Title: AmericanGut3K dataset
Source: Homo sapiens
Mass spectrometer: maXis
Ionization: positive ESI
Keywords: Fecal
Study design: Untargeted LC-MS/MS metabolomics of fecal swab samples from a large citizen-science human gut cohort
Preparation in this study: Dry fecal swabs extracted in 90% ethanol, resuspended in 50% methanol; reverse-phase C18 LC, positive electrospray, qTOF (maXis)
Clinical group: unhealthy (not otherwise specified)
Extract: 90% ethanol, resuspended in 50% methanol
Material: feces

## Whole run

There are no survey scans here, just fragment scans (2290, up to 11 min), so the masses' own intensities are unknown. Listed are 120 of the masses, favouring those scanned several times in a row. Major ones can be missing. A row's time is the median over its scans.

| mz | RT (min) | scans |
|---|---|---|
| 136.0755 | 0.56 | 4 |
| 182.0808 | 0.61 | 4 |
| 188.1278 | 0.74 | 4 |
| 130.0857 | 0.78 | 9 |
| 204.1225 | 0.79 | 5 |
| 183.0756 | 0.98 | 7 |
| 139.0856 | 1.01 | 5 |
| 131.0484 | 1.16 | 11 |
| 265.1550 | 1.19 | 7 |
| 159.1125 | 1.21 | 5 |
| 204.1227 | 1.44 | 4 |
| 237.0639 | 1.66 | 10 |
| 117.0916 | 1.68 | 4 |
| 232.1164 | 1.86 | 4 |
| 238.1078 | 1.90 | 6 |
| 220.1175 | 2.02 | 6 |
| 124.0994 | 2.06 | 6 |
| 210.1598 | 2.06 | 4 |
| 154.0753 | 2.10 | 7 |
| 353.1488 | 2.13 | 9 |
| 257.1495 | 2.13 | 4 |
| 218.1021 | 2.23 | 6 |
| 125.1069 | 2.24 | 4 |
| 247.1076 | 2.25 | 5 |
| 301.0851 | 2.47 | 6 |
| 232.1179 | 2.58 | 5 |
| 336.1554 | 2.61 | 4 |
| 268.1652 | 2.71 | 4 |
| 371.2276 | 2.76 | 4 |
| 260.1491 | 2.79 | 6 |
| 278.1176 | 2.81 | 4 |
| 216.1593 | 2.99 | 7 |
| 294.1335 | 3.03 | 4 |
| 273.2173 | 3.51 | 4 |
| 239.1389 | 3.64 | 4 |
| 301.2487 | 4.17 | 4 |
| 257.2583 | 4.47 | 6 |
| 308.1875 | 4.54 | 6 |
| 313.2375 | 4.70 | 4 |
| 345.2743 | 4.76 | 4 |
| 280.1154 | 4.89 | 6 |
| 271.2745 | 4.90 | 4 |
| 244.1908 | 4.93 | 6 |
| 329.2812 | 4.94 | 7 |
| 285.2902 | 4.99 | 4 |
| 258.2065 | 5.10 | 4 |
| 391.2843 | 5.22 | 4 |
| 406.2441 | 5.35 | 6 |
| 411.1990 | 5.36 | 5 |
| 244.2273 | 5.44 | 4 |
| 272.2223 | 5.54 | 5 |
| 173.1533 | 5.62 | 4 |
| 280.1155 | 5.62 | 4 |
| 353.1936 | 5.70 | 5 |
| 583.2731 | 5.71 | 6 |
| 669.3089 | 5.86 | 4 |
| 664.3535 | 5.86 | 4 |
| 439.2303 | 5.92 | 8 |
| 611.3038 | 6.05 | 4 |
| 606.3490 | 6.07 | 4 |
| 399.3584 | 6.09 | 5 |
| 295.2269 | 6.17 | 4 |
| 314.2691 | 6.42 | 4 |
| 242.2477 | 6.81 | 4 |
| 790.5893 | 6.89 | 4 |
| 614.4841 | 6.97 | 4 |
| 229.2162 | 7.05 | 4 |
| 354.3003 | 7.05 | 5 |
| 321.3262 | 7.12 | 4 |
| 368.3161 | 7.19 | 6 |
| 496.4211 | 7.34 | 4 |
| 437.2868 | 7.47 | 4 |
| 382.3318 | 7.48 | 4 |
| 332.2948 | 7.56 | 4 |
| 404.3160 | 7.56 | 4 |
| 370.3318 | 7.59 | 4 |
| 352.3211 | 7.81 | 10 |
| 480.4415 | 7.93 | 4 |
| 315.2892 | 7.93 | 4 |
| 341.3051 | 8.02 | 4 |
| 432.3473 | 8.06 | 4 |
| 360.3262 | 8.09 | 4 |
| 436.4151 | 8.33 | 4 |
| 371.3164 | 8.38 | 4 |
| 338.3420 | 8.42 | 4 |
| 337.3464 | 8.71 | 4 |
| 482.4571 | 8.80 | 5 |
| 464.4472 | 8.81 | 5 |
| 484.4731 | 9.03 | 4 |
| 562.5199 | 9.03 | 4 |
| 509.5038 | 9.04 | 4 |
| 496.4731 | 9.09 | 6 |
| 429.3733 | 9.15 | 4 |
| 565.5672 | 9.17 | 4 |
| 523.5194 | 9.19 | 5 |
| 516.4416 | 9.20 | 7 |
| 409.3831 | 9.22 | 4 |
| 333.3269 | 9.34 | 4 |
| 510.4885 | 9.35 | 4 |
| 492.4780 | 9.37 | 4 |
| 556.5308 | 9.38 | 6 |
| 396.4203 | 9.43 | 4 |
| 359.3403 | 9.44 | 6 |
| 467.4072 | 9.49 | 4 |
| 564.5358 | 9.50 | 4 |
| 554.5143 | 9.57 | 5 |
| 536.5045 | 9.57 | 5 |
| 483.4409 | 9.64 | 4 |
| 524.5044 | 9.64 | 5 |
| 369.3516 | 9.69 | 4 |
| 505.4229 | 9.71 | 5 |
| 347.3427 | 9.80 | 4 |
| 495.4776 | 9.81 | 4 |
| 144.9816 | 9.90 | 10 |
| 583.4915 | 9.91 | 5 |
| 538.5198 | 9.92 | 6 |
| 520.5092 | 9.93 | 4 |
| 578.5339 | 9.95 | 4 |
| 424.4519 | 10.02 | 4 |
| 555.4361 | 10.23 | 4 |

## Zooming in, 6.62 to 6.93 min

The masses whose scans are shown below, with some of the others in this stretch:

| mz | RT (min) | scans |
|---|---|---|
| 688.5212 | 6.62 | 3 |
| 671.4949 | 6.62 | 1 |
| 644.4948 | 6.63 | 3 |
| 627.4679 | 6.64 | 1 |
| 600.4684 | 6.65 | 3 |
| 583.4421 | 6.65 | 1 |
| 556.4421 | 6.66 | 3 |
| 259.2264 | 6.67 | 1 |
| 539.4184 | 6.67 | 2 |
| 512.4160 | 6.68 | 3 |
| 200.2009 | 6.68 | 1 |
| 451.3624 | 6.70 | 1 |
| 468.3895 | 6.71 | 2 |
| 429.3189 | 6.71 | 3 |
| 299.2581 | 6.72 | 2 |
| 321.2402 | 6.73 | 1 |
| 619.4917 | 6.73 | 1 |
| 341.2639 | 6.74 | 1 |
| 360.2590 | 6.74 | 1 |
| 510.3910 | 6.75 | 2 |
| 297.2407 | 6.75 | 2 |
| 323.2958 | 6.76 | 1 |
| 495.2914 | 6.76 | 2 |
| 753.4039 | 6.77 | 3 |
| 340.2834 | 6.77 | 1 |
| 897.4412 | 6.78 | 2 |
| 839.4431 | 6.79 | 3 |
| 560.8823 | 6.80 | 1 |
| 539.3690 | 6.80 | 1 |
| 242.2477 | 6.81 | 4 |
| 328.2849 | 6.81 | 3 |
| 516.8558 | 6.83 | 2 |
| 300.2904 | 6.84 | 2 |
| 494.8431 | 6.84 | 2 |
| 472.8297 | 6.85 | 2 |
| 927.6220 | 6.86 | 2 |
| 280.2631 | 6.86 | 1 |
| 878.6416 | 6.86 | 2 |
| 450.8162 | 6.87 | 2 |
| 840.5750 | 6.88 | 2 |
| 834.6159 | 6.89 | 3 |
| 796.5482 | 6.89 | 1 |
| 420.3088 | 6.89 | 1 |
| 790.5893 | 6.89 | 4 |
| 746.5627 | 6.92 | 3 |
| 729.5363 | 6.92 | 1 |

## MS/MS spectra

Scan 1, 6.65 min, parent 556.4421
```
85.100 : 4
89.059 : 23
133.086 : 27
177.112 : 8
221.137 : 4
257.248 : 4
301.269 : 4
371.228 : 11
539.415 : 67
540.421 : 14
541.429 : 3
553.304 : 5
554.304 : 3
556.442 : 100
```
Tentatively Octaethylene glycol monododecyl ether, CCCCCCCCCCCCOCCOCCOCCOCCOCCOCCOCCOCCO or a related isomer (C28H58O9, [M+NH4]+). (p = 0.63).
Peaks: 85.100: C6H13+; 89.059: C4H9O2+; 133.086: C6H13O3+; 177.112: C8H17O4+; 221.137: C10H21O5+; 539.415: C28H59O9+; 556.442: C28H62NO9+ (precursor)

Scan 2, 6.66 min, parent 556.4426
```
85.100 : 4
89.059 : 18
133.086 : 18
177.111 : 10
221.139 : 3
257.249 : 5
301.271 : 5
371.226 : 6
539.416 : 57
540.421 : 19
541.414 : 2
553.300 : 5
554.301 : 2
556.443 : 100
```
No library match. No formula scored well. Mass differences fit NH3 to 539.416. Fragments with one fitting formula: 133.086 C6H13O3+, 89.059 C4H9O2+. Commonly read as 133.086 (polyethylene glycol unit), 89.059 (polyethylene glycol unit), though other structures fit.

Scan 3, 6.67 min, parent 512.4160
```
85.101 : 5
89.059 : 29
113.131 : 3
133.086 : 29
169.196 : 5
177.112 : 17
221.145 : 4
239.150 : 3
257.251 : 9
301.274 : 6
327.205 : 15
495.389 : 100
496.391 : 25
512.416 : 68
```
Tentatively Dodecylheptaglycol, CCCCCCCCCCCCOCCOCCOCCOCCOCCOCCOCCO or a related isomer (C26H54O8, [M+NH4]+). (p = 0.69).
Peaks: 85.101: C6H13+; 89.059: C4H9O2+; 133.086: C6H13O3+; 177.112: C8H17O4+; 495.389: C26H55O8+; 512.416: C26H58NO8+ (precursor)

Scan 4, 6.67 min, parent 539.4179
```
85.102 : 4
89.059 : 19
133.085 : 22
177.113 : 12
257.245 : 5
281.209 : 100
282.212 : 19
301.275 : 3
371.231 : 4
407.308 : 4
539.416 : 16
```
Best ion formula, uncertain: C28H59O9+. A better scan would help confirm this.

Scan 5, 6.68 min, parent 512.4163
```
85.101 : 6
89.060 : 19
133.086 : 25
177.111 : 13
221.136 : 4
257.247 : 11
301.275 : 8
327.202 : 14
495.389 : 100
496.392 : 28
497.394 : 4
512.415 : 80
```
Tentatively Dodecylheptaglycol, CCCCCCCCCCCCOCCOCCOCCOCCOCCOCCOCCO or a related isomer (C26H54O8, [M+NH4]+). (p = 0.69). Class: Organooxygen compounds.
Peaks: 85.101: C6H13+; 89.060: C4H9O2+; 133.086: C6H13O3+; 177.111: C8H17O4+; 257.247: C16H33O2+; 495.389: C26H55O8+; 512.415: C26H58NO8+ (precursor)

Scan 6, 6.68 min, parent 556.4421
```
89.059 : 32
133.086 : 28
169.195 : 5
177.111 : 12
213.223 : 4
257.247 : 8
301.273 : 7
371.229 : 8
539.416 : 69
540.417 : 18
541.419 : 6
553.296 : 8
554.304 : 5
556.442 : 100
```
The ion is C28H62NO9+.

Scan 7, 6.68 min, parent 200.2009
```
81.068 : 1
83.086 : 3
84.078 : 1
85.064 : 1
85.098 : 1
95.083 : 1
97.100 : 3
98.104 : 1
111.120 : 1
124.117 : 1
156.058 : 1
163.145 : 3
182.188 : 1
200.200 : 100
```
The ion is C12H26NO+.

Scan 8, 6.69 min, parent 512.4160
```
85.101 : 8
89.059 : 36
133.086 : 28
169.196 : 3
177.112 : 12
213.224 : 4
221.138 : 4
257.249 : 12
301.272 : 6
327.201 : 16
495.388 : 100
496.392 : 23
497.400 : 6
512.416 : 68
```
Tentatively Dodecylheptaglycol, CCCCCCCCCCCCOCCOCCOCCOCCOCCOCCOCCO or a related isomer (C26H54O8, [M+NH4]+). (p = 0.69).
Peaks: 85.101: C6H13+; 89.059: C4H9O2+; 133.086: C6H13O3+; 177.112: C8H17O4+; 221.138: C10H21O5+; 327.201: C14H31O8+; 495.388: C26H55O8+; 512.416: C26H58NO8+ (precursor)

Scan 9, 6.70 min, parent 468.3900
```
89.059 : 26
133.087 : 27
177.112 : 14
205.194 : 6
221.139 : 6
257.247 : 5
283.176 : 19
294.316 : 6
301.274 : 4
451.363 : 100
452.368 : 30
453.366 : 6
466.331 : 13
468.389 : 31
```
C24H54NO7+; most likely C24H50O7 as [M+NH4]+. No structure assigned. A better scan would help confirm this. (p = 0.70).
Ranked candidates for C24H50O7 [M+NH4]+: Hexaethylene glycol monododecyl ether, CCCCCCCCCCCCOCCOCCOCCOCCOCCOCCO (0.27); something else (0.73)
Peaks: 205.194: C15H25+; 257.247: C16H33O2+; 451.363: C24H51O7+; 468.389: C24H54NO7+ (precursor)

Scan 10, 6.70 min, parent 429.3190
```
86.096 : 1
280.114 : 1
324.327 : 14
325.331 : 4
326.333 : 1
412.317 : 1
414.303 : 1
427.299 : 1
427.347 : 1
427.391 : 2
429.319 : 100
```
Best ion formula, uncertain: C24H45O6+. A better scan would help confirm this.

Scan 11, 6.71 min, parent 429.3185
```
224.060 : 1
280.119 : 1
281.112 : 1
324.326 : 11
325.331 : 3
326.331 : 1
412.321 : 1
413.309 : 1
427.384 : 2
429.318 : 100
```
Best ion formula, uncertain: C22H46NaO6+. This ion alone may not settle the call.

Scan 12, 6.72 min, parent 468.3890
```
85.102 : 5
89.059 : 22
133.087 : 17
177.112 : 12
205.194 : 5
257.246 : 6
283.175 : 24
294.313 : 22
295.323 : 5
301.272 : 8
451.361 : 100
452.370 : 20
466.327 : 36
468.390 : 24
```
Tentatively Hexaethylene glycol monododecyl ether, CCCCCCCCCCCCOCCOCCOCCOCCOCCOCCO or a related isomer (C24H50O7, [M+NH4]+). (p = 0.67).
Peaks: 205.194: C15H25+; 257.246: C16H33O2+; 283.175: C12H27O7+; 451.361: C24H51O7+; 468.390: C24H54NO7+ (precursor)

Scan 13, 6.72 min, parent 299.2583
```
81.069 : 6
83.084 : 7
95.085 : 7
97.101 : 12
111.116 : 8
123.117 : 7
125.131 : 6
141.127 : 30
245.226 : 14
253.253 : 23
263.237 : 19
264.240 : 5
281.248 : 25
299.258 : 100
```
C18H35O3+; most likely C18H34O3 as [M+H]+. No structure assigned. (p = 0.89).
Ranked candidates for C18H34O3 [M+H]+: 10-Oxooctadecanoic acid, CCCCCCCCC(=O)CCCCCCCCC(=O)O (0.26); FA 18:1+1O, CCCCCCCCC1OC1CCCCCCCC(=O)O (0.05); something else (0.69)
Peaks: 81.069: C6H9+; 83.084: C6H11+; 95.085: C7H11+; 97.101: C7H13+; 111.116: C8H15+; 123.117: C9H15+; 125.131: C9H17+; 141.127: C9H17O+; 245.226: C18H29+; 263.237: C18H31O+; 299.258: C18H35O3+ (precursor)

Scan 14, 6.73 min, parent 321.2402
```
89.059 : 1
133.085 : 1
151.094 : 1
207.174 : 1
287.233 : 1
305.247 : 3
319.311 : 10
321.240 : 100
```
Appears at about the same time as scan 13, and the two masses fit one molecule, C18H34O3, as [M+H]+ there and [M+Na]+ here. That would make the ion C18H34NaO3+.

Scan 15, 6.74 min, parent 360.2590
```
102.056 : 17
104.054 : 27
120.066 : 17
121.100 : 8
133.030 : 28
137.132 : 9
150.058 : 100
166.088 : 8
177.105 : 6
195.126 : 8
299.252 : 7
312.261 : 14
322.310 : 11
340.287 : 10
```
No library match. No formula scored well. Fragments with one fitting formula: 137.132 C10H17+, 121.100 C9H13+, 120.066 C4H10NO3+.

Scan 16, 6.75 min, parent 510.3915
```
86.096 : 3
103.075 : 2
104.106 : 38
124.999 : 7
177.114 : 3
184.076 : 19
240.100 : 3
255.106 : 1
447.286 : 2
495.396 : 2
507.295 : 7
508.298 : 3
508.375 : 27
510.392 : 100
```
C26H57NO6P+; most likely C26H56NO6P as [M+H]+. No structure assigned.

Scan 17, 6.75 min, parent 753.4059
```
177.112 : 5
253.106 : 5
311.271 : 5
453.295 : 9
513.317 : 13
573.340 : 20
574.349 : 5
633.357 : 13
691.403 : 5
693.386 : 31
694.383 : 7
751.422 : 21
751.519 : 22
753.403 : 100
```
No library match. No formula scored well. Mass differences fit C6H12O6 to 573.340.

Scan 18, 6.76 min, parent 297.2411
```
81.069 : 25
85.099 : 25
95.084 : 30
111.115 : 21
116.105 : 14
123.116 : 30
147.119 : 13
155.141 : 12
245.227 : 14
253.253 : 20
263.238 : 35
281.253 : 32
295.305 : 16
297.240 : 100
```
Best ion formula, uncertain: C18H33O3+. A better scan would help confirm this.

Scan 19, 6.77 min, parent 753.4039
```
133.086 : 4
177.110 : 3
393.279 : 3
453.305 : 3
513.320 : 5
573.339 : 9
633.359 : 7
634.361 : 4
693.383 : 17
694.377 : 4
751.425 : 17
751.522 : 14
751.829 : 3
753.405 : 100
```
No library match. No formula scored well. Mass differences fit C2H4O2 to 693.383, C6H12O6 to 573.339.

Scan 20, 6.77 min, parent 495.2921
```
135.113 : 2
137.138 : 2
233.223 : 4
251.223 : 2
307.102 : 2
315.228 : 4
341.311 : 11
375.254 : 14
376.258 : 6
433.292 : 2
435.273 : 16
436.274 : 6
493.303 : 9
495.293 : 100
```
Best ion formula, uncertain: C25H44NaO8+.

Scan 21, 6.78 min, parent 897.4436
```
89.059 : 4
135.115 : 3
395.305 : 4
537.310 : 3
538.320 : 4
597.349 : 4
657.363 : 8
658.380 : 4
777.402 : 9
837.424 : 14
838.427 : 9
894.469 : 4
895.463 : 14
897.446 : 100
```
Best ion formula, uncertain: C43H70NaO18+. A better scan would help confirm this.

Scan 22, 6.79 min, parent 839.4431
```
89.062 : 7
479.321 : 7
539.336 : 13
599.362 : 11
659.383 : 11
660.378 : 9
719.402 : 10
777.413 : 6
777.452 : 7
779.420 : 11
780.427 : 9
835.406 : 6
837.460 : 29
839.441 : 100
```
Best ion formula, uncertain: C41H68NaO16+. A better scan would help confirm this.

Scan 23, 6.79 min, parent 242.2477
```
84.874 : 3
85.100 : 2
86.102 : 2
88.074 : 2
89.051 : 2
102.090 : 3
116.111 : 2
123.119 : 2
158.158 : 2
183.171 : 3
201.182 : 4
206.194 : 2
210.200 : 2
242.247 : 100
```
Best ion formula, uncertain: C15H32NO+. A better scan would help confirm this.

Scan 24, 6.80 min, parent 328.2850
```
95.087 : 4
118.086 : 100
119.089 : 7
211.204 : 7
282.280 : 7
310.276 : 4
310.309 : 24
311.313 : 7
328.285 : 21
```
Tentatively Val-C14:0, CCCCCCCCCCCCCC(=O)NC(C(=O)O)C(C)C or a related isomer (C19H37NO3, [M+H]+). A better scan would help confirm this. (p = 0.53).
Ranked candidates for C19H37NO3 [M+H]+: Val-C14:0, CCCCCCCCCCCCCC(=O)NC(C(=O)O)C(C)C (0.18); something else (0.82)
Peaks: 118.086: C5H12NO2+; 328.285: C19H38NO3+ (precursor)

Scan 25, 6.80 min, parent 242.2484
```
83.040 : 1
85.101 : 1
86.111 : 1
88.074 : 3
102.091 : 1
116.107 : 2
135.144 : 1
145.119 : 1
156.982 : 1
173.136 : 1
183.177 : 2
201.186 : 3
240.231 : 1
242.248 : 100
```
Best ion formula, uncertain: C15H32NO+. A better scan would help confirm this.

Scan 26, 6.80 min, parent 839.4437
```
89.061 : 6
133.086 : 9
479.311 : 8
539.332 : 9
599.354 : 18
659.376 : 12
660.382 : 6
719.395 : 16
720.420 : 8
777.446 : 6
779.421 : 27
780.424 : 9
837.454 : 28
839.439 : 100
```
Best ion formula, uncertain: C41H68NaO16+. A better scan would help confirm this.

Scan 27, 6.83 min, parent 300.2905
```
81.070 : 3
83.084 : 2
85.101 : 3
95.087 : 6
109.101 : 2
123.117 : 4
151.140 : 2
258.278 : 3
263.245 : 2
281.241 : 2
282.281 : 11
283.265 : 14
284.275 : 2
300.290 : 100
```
The ion is C18H38NO2+.

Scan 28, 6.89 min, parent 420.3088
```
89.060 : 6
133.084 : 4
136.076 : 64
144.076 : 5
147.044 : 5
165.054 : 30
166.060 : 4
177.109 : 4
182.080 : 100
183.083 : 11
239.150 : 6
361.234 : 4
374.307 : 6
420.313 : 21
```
[M+H]+ of C25H41NO4; probably Tyr-C16:0, CCCCCCCCCCCCCCCC(=O)NC(Cc1ccc(O)cc1)C(=O)O or a near isomer. (p = 0.79).
Peaks: 136.076: C8H10NO+; 147.044: C9H7O2+; 165.054: C9H9O3+; 182.080: C9H12NO3+; 420.313: C25H42NO4+ (precursor)

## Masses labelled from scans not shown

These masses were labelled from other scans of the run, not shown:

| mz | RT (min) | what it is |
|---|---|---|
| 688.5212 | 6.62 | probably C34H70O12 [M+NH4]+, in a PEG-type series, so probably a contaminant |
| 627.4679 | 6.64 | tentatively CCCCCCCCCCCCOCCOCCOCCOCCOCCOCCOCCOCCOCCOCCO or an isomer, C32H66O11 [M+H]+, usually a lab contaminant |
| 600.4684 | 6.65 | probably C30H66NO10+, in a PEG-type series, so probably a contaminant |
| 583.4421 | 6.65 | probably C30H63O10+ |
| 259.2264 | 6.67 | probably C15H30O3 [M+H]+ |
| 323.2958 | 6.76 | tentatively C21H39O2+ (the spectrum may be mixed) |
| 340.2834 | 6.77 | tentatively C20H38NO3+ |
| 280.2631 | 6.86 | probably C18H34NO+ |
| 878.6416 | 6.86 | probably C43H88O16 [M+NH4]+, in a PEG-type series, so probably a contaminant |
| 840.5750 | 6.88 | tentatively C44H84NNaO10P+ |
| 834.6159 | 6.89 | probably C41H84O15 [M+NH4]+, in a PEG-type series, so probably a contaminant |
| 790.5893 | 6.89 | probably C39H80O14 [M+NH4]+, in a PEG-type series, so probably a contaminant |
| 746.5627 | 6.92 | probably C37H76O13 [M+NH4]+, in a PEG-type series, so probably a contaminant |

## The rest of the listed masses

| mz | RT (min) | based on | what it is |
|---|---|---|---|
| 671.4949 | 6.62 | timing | probably [M+H]+ of the molecule that gives 688.5212 (C34H70O12), in a PEG-type series, so probably a contaminant |
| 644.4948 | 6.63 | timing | probably [M+NH4]+ of the molecule that gives 627.4679 (tentatively CCCCCCCCCCCCOCCOCCOCCOCCOCCOCCOCCOCCOCCOCCO or an isomer), usually a lab contaminant |
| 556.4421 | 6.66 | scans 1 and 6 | tentatively Octaethylene glycol monododecyl ether or an isomer, C28H58O9 [M+NH4]+, usually a lab contaminant |
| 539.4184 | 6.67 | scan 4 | tentatively C28H59O9+ |
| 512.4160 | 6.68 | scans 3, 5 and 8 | tentatively Dodecylheptaglycol or an isomer, C26H54O8 [M+NH4]+, usually a lab contaminant |
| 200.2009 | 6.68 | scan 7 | probably C12H26NO+ |
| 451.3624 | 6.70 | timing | probably [M+H]+ of the molecule that gives 468.3895 (tentatively Hexaethylene glycol monododecyl ether or an isomer), usually a lab contaminant |
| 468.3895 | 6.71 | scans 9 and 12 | tentatively Hexaethylene glycol monododecyl ether or an isomer, C24H50O7 [M+NH4]+, usually a lab contaminant |
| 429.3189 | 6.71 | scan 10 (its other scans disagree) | tentatively C24H45O6+ |
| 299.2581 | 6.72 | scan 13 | probably C18H34O3 [M+H]+ |
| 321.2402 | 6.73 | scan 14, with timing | probably [M+Na]+ of the molecule that gives 299.2581 (C18H34O3) |
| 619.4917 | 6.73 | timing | probably [2M+Na]+ of the molecule that gives 299.2581 (C18H34O3) |
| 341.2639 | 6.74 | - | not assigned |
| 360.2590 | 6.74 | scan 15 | not assigned |
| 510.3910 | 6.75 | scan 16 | probably C26H56NO6P [M+H]+ |
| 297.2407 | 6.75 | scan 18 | tentatively C18H33O3+ |
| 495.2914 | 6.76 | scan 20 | tentatively C25H44NaO8+ |
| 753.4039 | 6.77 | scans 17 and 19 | not assigned |
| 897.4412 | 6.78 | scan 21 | tentatively C43H70NaO18+ |
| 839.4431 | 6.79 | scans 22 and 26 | tentatively C41H68NaO16+ |
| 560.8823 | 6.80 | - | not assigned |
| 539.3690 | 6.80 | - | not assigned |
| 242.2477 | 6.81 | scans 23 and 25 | tentatively C15H32NO+ |
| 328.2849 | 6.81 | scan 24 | tentatively Val-C14:0 or an isomer, C19H37NO3 [M+H]+ |
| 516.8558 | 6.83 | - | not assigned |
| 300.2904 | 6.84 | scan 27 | probably C18H38NO2+ |
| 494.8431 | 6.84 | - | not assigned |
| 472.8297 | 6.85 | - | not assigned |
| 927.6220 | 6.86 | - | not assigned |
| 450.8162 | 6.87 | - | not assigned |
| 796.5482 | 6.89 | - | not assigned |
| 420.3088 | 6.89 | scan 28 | likely Tyr-C16:0 or an isomer, C25H41NO4 [M+H]+ |
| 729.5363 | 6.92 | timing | probably [M+H]+ of the molecule that gives 746.5627 (C37H76O13), in a PEG-type series, so probably a contaminant |

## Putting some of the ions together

- At 6.62 min, 2 masses probably come from one molecule, C34H70O12, in a PEG-type series, so probably a contaminant: 688.5212 [M+NH4]+ and 671.4949 [M+H]+.
- At 6.64 min, 2 masses probably come from one molecule, tentatively CCCCCCCCCCCCOCCOCCOCCOCCOCCOCCOCCOCCOCCOCCO or an isomer (C32H66O11), usually a lab contaminant: 627.4679 [M+H]+ and 644.4948 [M+NH4]+.
- At 6.71 min, 2 masses probably come from one molecule, tentatively Hexaethylene glycol monododecyl ether or an isomer (C24H50O7), usually a lab contaminant: 468.3895 [M+NH4]+ and 451.3624 [M+H]+.
- At 6.72 min, 3 masses probably come from one molecule, C18H34O3: 299.2581 [M+H]+, 321.2402 [M+Na]+ and 619.4917 [2M+Na]+.
- At 6.92 min, 2 masses probably come from one molecule, C37H76O13, in a PEG-type series, so probably a contaminant: 746.5627 [M+NH4]+ and 729.5363 [M+H]+.